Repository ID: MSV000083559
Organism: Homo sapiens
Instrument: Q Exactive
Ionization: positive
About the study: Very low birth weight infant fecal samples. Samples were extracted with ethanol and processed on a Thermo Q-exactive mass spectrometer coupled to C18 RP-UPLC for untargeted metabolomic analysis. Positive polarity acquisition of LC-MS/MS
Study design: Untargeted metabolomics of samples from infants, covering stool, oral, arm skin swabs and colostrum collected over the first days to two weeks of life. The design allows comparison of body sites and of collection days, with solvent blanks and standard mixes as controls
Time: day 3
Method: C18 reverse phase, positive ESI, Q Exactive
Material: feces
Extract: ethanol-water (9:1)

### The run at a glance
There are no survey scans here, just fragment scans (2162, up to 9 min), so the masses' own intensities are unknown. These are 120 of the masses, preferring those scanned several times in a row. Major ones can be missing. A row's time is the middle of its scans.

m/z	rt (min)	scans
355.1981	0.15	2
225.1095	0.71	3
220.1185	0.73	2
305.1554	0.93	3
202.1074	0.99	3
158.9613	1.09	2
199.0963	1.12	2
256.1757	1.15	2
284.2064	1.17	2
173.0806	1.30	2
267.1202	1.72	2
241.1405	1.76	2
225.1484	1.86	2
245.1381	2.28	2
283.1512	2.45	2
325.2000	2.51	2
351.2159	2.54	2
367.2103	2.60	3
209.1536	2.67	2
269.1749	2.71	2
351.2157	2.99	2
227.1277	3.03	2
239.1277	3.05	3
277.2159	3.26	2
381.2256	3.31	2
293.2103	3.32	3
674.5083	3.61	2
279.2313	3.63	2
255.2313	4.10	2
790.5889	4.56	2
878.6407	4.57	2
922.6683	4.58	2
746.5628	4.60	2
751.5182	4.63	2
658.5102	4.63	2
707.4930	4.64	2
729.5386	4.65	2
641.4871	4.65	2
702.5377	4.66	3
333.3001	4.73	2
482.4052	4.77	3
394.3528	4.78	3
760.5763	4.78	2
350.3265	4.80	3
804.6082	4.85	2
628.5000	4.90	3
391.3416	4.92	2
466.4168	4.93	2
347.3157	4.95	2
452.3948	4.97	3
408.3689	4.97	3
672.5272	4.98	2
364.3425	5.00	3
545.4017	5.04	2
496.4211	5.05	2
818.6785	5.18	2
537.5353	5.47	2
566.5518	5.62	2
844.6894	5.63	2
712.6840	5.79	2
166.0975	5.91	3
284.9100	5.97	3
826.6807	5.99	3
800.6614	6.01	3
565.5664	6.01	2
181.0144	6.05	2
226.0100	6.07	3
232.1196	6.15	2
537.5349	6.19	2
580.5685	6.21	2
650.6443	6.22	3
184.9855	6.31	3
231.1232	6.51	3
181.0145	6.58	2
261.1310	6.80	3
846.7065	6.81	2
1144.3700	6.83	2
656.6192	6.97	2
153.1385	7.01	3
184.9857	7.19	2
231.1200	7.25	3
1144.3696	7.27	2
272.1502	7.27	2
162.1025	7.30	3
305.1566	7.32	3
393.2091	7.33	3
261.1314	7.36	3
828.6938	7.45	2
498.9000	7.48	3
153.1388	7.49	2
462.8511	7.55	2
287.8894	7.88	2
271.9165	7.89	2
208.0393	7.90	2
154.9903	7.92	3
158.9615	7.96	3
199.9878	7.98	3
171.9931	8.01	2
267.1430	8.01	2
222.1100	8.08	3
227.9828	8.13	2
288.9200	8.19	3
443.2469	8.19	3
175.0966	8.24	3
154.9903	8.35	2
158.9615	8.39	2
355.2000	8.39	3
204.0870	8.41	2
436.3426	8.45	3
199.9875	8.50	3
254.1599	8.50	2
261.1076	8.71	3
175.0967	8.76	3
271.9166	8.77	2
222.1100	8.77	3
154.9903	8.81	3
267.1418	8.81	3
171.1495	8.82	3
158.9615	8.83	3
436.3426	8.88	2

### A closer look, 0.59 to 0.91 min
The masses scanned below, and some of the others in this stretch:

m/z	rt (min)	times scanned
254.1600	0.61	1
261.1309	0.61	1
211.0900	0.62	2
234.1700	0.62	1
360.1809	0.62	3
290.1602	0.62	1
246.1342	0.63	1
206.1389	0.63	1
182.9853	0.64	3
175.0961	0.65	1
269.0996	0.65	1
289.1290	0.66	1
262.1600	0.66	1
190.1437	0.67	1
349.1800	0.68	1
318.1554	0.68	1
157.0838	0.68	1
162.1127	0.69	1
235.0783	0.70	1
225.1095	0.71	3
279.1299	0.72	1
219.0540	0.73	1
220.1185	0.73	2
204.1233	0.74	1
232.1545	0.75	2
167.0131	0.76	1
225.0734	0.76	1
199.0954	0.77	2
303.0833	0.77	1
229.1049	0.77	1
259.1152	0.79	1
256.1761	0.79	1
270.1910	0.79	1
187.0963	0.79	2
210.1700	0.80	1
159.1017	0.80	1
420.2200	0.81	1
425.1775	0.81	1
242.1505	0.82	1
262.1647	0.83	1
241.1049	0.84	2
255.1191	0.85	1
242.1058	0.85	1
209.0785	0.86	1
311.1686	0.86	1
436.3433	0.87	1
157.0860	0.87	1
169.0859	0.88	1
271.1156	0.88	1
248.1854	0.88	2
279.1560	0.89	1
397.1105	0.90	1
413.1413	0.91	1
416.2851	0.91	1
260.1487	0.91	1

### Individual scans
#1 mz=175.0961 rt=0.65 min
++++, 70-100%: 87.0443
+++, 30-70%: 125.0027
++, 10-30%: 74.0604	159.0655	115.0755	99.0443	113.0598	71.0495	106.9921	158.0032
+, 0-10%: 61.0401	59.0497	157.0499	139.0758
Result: Likely formula C8H14O4 ([M+H]+, ion C8H15O4+).
Peak assignments: 159.0655: C7H11O4+ (loss of CH4) | 139.0758: C8H11O2+ (loss of 2 H2O) | 115.0755: C6H11O2+ (loss of C2H4O2) | 113.0598: C6H9O2+ (loss of C2H6O2) | 99.0443: C5H7O2+ (loss of C3H8O2) | 87.0443: C4H7O2+ (loss of C4H8O2) | 71.0495: C4H7O+ | 59.0497: C3H7O+

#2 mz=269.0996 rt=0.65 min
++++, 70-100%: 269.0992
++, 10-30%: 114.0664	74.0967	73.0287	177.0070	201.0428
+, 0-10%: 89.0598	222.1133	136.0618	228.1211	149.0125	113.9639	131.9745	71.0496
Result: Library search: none. No formula scored well. Fragments with one fitting formula: 89.0598 C4H9O2+, 74.0967 C4H12N+, 73.0287 C3H5O2+.

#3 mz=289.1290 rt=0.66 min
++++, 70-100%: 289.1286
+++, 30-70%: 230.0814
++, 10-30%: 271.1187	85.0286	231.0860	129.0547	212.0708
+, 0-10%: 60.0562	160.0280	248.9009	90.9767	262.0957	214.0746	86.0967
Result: Composition C14H17N4O3+; not identified further. A better scan would help confirm this.
Peak assignments: 289.1286: C14H17N4O3+ precursor | 271.1187: C14H15N4O2+ (loss of H2O) | 230.0814: C13H12NO3+ (loss of CH5N3) | 214.0746: C12H10N2O2+• | 212.0708: C13H10NO2+ (loss of CH7N3O) | 129.0547: C6H9O3+ | 86.0967: C5H12N+ | 85.0286: C4H5O2+

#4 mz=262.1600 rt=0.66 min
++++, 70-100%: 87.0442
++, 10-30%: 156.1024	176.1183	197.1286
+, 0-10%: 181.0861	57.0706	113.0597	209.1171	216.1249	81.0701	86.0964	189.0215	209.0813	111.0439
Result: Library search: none. No formula scored well. Fragments with one fitting formula: 87.0442 C4H7O2+, 57.0706 C4H9+.

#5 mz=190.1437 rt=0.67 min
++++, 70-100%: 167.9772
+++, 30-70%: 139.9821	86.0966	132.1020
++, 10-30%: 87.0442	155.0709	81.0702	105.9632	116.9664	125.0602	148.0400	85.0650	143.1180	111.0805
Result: Best ion formula, uncertain: C9H20NO3+. Some main peaks are unassigned, so the spectrum may be mixed.

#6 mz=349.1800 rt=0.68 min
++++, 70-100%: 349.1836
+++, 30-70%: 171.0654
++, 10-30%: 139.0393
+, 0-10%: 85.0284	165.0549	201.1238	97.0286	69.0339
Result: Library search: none. Candidate ion formulas, none certain: C15H29N2O5S+, score 0.16. Fragments with one fitting formula: 85.0284 C4H5O2+.

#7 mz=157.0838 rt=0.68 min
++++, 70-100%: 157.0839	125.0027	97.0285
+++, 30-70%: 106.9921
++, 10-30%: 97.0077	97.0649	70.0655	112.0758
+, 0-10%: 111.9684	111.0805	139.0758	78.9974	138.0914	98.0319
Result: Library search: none. No formula scored well.

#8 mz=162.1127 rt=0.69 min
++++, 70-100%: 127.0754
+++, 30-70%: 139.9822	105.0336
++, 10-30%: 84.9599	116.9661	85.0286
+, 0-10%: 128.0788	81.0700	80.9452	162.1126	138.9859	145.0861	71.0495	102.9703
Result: Likely formula C7H12O3 ([M+NH4]+, ion C7H16NO3+). Some main peaks are unassigned, so the spectrum may be mixed.

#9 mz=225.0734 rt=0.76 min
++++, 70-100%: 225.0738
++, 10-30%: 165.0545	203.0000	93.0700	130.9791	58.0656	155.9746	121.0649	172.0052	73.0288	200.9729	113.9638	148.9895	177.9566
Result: Best ion formula, uncertain: C9H14NaO5+. A better scan would help confirm this.

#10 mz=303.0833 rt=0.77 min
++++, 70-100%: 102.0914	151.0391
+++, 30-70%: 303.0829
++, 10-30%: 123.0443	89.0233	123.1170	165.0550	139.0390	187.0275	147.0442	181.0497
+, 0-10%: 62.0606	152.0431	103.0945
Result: Best ion formula, uncertain: C14H16NaO6+. Another ion of the same compound would help confirm this.
Peak assignments: 303.0829: C14H16NaO6+ precursor | 181.0497: C9H9O4+ | 165.0550: C9H9O3+ | 151.0391: C8H7O3+ | 147.0442: C9H7O2+ | 139.0390: C7H7O3+ | 123.0443: C7H7O2+ | 89.0233: C3H5O3+

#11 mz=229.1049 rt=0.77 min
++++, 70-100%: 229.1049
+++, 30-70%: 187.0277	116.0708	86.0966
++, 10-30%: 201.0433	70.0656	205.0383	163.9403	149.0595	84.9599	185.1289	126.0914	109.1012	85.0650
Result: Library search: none. No formula scored well. Fragments with one fitting formula: 86.0966 C5H12N+, 70.0656 C4H8N+.

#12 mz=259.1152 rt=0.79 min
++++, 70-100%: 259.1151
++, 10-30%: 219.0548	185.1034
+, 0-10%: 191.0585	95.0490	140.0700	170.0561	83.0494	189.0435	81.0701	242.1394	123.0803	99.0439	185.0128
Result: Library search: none. No formula scored well. Fragments with one fitting formula: 81.0701 C6H9+.

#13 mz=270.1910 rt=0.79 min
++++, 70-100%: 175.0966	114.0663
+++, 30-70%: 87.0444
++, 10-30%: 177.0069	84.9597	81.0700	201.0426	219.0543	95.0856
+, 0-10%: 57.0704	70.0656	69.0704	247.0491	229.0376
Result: Best ion formula, uncertain: C12H24N5O2+. A better scan would help confirm this.
Peak assignments: 175.0966: C9H11N4+ | 114.0663: C4H8N3O+ | 95.0856: C7H11+ | 87.0444: C4H7O2+ | 81.0700: C6H9+ | 70.0656: C4H8N+ | 69.0704: C5H9+ | 57.0704: C4H9+
Possible structures for C12H23N5O2 [M+H]+ (probability): cyclo(L-Leu-Arg), CC(C)CC1NC(=O)C(CCCNC(=N)N)NC1=O 20% | CCC(C)C1NC(=O)C(CCCNC(=N)N)NC1=O (in silico) 4% | something else 76%

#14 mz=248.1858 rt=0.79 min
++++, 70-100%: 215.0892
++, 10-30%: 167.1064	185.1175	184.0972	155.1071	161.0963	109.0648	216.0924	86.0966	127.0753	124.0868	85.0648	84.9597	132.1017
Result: Likely formula C12H22O4 ([M+NH4]+, ion C12H26NO4+).

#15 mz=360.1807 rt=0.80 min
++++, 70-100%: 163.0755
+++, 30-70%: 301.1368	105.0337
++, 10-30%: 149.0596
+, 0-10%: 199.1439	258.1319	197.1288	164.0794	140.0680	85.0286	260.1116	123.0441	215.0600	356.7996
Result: [M+NH4]+ of C20H22O5; a weak lead is Di(propylene glycol) dibenzoate, CC(COCC(C)OC(=O)c1ccccc1)OC(=O)c1ccccc1 or something close to it.
Peak assignments: 258.1319: C12H20NO5+ | 163.0755: C10H11O2+ | 149.0596: C9H9O2+ | 105.0337: C7H5O+
Possible structures for C20H22O5 [M+NH4]+ (probability): Di(propylene glycol) dibenzoate, CC(COCC(C)OC(=O)c1ccccc1)OC(=O)c1ccccc1 36% | 2-(2-benzoyloxypropoxy)propyl benzoate, CC(COC(=O)c1ccccc1)OCC(C)OC(=O)c1ccccc1 18% | 3-(3-benzoyloxypropoxy)propyl benzoate, O=C(OCCCOCCCOC(=O)c1ccccc1)c1ccccc1 17% | 2-(1-benzoyloxypropan-2-yloxy)propyl benzoate, CC(COC(=O)c1ccccc1)OC(C)COC(=O)c1ccccc1 8% | something else 21%

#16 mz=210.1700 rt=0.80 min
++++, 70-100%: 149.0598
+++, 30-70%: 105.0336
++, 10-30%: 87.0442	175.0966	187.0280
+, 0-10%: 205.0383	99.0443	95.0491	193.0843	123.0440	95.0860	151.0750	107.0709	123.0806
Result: Best ion formula, uncertain: C9H24NO4+. The call may need more than this one scan. Some main peaks are unassigned, so the spectrum may be mixed.

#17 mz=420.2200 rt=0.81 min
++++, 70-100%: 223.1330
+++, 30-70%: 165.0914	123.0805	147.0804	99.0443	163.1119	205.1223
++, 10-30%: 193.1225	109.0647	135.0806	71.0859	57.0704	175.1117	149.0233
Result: Likely formula C19H30O9 ([M+NH4]+, ion C19H34NO9+). A better scan would help confirm this.
Peak assignments: 223.1330: C13H19O3+ | 205.1223: C13H17O2+ | 193.1225: C12H17O2+ | 175.1117: C12H15O+ | 165.0914: C10H13O2+ | 163.1119: C11H15O+ | 149.0233: C8H5O3+ | 147.0804: C10H11O+ | 135.0806: C9H11O+ | 123.0805: C8H11O+ | 109.0647: C7H9O+ | 99.0443: C5H7O2+ | 71.0859: C5H11+ | 57.0704: C4H9+

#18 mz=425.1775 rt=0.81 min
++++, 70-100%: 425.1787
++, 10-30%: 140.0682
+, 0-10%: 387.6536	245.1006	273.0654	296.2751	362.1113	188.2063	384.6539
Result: Appears at about the same time as scan 17, and the two masses fit one molecule, C19H30O9, as [M+NH4]+ there and [M+Na]+ here. That would make the ion C19H30NaO9+.

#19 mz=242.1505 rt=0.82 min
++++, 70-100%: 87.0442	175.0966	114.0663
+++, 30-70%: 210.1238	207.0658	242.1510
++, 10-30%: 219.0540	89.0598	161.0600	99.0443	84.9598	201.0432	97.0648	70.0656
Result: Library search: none. Candidate ion formulas, none certain: C11H20N3O3+, score 0.10. Neutral losses: CH4O to 210.1238. Fragments with one fitting formula: 89.0598 C4H9O2+, 87.0442 C4H7O2+, 70.0656 C4H8N+.

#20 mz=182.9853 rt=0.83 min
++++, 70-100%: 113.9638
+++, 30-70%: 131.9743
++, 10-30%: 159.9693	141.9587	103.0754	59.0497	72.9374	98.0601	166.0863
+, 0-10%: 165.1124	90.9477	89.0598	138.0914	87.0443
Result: Likely inorganic or metal-containing ion.

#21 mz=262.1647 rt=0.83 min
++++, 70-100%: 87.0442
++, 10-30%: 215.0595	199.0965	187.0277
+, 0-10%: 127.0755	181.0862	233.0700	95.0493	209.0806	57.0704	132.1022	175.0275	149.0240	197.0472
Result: Likely formula C12H20O5 ([M+NH4]+, ion C12H24NO5+).
Peak assignments: 199.0965: C10H15O4+ | 181.0862: C10H13O3+ | 127.0755: C7H11O2+ | 95.0493: C6H7O+ | 87.0442: C4H7O2+ | 57.0704: C4H9+

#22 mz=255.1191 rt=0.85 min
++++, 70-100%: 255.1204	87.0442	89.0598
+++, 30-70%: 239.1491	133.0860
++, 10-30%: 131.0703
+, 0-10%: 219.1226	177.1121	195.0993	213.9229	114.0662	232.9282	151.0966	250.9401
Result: Likely formula C11H20O5 ([M+Na]+, ion C11H20NaO5+). A better scan would help confirm this.
Peak assignments: 255.1204: C11H20NaO5+ precursor | 219.1226: C10H19O5+ (loss of CHNa) | 195.0993: C9H16NaO3+ (loss of C2H4O2) | 177.1121: C8H17O4+ (loss of C3H3NaO) | 151.0966: C6H15O4+ | 133.0860: C6H13O3+ | 131.0703: C6H11O3+ | 89.0598: C4H9O2+ | 87.0442: C4H7O2+

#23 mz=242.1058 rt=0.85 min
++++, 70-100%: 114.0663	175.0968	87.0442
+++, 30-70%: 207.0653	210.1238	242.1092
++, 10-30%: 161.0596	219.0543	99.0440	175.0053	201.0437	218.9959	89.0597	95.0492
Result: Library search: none. Candidate ion formulas, none certain: C8H20NO5S+, score 0.08. Fragments with one fitting formula: 89.0597 C4H9O2+.

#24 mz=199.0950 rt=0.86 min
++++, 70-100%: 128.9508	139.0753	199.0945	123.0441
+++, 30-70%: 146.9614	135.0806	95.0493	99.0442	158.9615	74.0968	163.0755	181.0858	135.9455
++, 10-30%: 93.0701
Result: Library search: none. No formula scored well. Neutral losses: H2O to 181.0858. Fragments with one fitting formula: 93.0701 C7H9+.

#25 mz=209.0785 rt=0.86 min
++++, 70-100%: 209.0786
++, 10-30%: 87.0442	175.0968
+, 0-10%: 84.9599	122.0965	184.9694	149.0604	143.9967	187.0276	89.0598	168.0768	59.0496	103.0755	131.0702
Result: Best ion formula, uncertain: C9H14NaO4+.
Peak assignments: 209.0786: C9H14NaO4+ precursor | 149.0604: C9H9O2+ | 131.0702: C6H11O3+ (loss of C3H3NaO) | 103.0755: C5H11O2+ | 89.0598: C4H9O2+ | 87.0442: C4H7O2+ | 59.0496: C3H7O+

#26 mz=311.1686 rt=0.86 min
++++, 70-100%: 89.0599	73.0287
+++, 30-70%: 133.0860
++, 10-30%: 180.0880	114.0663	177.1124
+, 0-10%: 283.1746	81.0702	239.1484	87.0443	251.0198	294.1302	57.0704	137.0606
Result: [M+H]+ of C13H26O8; a weak lead is O=COCCOCCOCCOCCOCCOCCO or something close to it. Class: Carboxylic acids and derivatives.
Peak assignments: 283.1746: C12H27O7+ (loss of CO) | 239.1484: C10H23O6+ (loss of C3H4O2) | 177.1124: C8H17O4+ | 133.0860: C6H13O3+ | 89.0599: C4H9O2+ | 87.0443: C4H7O2+ | 81.0702: C6H9+ | 73.0287: C3H5O2+
Possible structures for C13H26O8 [M+H]+ (probability): O=COCCOCCOCCOCCOCCOCCO 41% | O=C(O)CCOCCOCCOCCOCCOCCO 3% | something else 56%

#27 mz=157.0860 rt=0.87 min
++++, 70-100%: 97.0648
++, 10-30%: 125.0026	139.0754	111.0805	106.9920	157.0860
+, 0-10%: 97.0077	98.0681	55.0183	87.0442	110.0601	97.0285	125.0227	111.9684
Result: Likely formula C8H12O3 ([M+H]+, ion C8H13O3+).
Peak assignments: 157.0860: C8H13O3+ precursor | 139.0754: C8H11O2+ (loss of H2O) | 111.0805: C7H11O+ (loss of CH2O2) | 97.0648: C6H9O+ (loss of C2H4O2) | 87.0442: C4H7O2+ (loss of C4H6O) | 55.0183: C3H3O+
Possible structures for C8H12O3 [M+H]+ (probability): 6-(2-oxopropyl)oxan-2-one, CC(=O)CC1CCCC(=O)O1 14% | 5-butanoyloxolan-2-one, CCCC(=O)C1CCC(=O)O1 8% | 3-(3-oxobutyl)oxolan-2-one, CC(=O)CCC1CCOC1=O 4% | something else 74%

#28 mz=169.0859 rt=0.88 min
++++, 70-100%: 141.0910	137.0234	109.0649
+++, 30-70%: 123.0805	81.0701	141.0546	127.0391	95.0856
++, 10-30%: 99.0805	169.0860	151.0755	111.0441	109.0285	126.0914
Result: Likely formula C9H12O3 ([M+H]+, ion C9H13O3+).
Peak assignments: 169.0860: C9H13O3+ precursor | 151.0755: C9H11O2+ (loss of H2O) | 141.0910: C8H13O2+ (loss of CO) | 141.0546: C7H9O3+ (loss of C2H4) | 127.0391: C6H7O3+ (loss of C3H6) | 123.0805: C8H11O+ (loss of CH2O2) | 111.0441: C6H7O2+ (loss of C3H6O) | 109.0649: C7H9O+ (loss of C2H4O2) | 109.0285: C6H5O2+ (loss of C3H8O) | 99.0805: C6H11O+ (loss of C3H2O2) | 95.0856: C7H11+ (loss of C2H2O3) | 81.0701: C6H9+ (loss of C3H4O3)
Possible structures for C9H12O3 [M+H]+ (probability): Epoxyoxophorone, CC1(C)CC(=O)C2OC2(C)C1=O 10% | 8-oxaspiro[4.5]decane-7,9-dione, O=C1CC2(CCCC2)CC(=O)O1 6% | something else 84%

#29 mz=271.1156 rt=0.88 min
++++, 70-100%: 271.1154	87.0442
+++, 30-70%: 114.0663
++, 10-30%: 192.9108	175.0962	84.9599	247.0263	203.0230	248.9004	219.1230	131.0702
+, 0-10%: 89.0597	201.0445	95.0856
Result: Best ion formula, uncertain: C11H20NaO6+. A better scan would help confirm this.
Peak assignments: 271.1154: C11H20NaO6+ precursor | 219.1230: C10H19O5+ (loss of CHNaO) | 175.0962: C8H15O4+ (loss of C3H5NaO2) | 131.0702: C6H11O3+ | 95.0856: C7H11+ | 89.0597: C4H9O2+ | 87.0442: C4H7O2+

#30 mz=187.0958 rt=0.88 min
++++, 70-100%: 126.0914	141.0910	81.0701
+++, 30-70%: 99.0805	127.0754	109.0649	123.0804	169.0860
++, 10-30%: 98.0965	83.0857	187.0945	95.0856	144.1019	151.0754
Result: Likely formula C9H14O4 ([M+H]+, ion C9H15O4+). A better scan would help confirm this.
Peak assignments: 187.0945: C9H15O4+ precursor | 169.0860: C9H13O3+ (loss of H2O) | 151.0754: C9H11O2+ (loss of 2 H2O) | 141.0910: C8H13O2+ (loss of CH2O2) | 127.0754: C7H11O2+ (loss of C2H4O2) | 123.0804: C8H11O+ (loss of CH2O2 + H2O) | 109.0649: C7H9O+ (loss of C2H6O3) | 99.0805: C6H11O+ (loss of C3H4O3) | 95.0856: C7H11+ (loss of C2H4O4) | 83.0857: C6H11+ | 81.0701: C6H9+

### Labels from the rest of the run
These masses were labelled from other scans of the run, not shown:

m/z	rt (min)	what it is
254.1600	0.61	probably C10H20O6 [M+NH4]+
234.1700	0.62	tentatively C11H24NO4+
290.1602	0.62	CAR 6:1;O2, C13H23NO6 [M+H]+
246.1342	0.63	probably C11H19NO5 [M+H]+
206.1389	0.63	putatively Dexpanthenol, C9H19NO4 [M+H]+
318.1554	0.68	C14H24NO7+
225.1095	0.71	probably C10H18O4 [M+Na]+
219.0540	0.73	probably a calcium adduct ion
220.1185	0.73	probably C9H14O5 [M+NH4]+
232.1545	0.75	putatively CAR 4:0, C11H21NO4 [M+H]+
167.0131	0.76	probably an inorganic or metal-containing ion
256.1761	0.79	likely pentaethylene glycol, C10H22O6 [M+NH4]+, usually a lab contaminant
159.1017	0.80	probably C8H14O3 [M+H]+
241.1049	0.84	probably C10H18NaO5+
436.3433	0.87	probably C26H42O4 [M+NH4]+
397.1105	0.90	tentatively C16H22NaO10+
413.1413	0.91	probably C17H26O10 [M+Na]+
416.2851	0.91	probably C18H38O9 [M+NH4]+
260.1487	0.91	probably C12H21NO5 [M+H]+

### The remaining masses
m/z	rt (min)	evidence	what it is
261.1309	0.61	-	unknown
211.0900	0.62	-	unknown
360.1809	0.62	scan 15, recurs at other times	tentatively Di(propylene glycol) dibenzoate or an isomer, C20H22O5 [M+NH4]+, usually a lab contaminant (perhaps background, or a peak's tail)
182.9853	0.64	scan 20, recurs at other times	probably an inorganic or metal-containing ion (perhaps background, or a peak's tail)
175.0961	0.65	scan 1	probably C8H14O4 [M+H]+
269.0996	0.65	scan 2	unknown
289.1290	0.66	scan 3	probably C14H17N4O3+
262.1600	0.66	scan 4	unknown
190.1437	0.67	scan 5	tentatively C9H20NO3+ (the spectrum may be mixed)
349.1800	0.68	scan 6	unknown
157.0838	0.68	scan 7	unknown
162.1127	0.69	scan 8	probably C7H12O3 [M+NH4]+ (the spectrum may be mixed)
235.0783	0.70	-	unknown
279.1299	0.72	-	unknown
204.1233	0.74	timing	probably [M+NH4]+ of the molecule that gives 187.0963 (C9H14O4)
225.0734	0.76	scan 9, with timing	probably [M+Na]+ of the molecule that gives 220.1185 (C9H14O5)
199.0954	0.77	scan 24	unknown
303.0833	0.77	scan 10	tentatively C14H16NaO6+
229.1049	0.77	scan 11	unknown
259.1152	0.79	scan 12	unknown
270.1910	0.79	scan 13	tentatively C12H24N5O2+
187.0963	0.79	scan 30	probably C9H14O4 [M+H]+
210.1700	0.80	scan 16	tentatively C9H24NO4+ (the spectrum may be mixed)
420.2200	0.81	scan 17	probably C19H30O9 [M+NH4]+
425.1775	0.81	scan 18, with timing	probably [M+Na]+ of the molecule that gives 420.2200 (C19H30O9)
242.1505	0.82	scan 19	unknown
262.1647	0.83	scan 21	probably C12H20O5 [M+NH4]+
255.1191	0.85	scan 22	probably C11H20O5 [M+Na]+
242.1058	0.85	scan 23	unknown
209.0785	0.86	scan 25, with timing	probably [M+Na]+ of the molecule that gives 187.0963 (C9H14O4)
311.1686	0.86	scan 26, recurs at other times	tentatively O=COCCOCCOCCOCCOCCOCCO or an isomer, C13H26O8 [M+H]+, usually a lab contaminant (perhaps background, or a peak's tail)
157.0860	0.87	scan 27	probably C8H12O3 [M+H]+
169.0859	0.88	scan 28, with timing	probably [M+H-H2O]+ of the molecule that gives 187.0963 (C9H14O4)
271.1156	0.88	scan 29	tentatively C11H20NaO6+
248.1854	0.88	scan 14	probably C12H22O4 [M+NH4]+
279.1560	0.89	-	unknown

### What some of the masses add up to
- At 0.73 min, 2 masses probably come from one molecule, C9H14O5: 220.1185 [M+NH4]+ and 225.0734 [M+Na]+.
- At 0.79 min, 4 masses probably come from one molecule, C9H14O4: 187.0963 [M+H]+, 209.0785 [M+Na]+, 204.1233 [M+NH4]+ and 169.0859 [M+H-H2O]+.
- At 0.81 min, 2 masses probably come from one molecule, C19H30O9: 420.2200 [M+NH4]+ and 425.1775 [M+Na]+.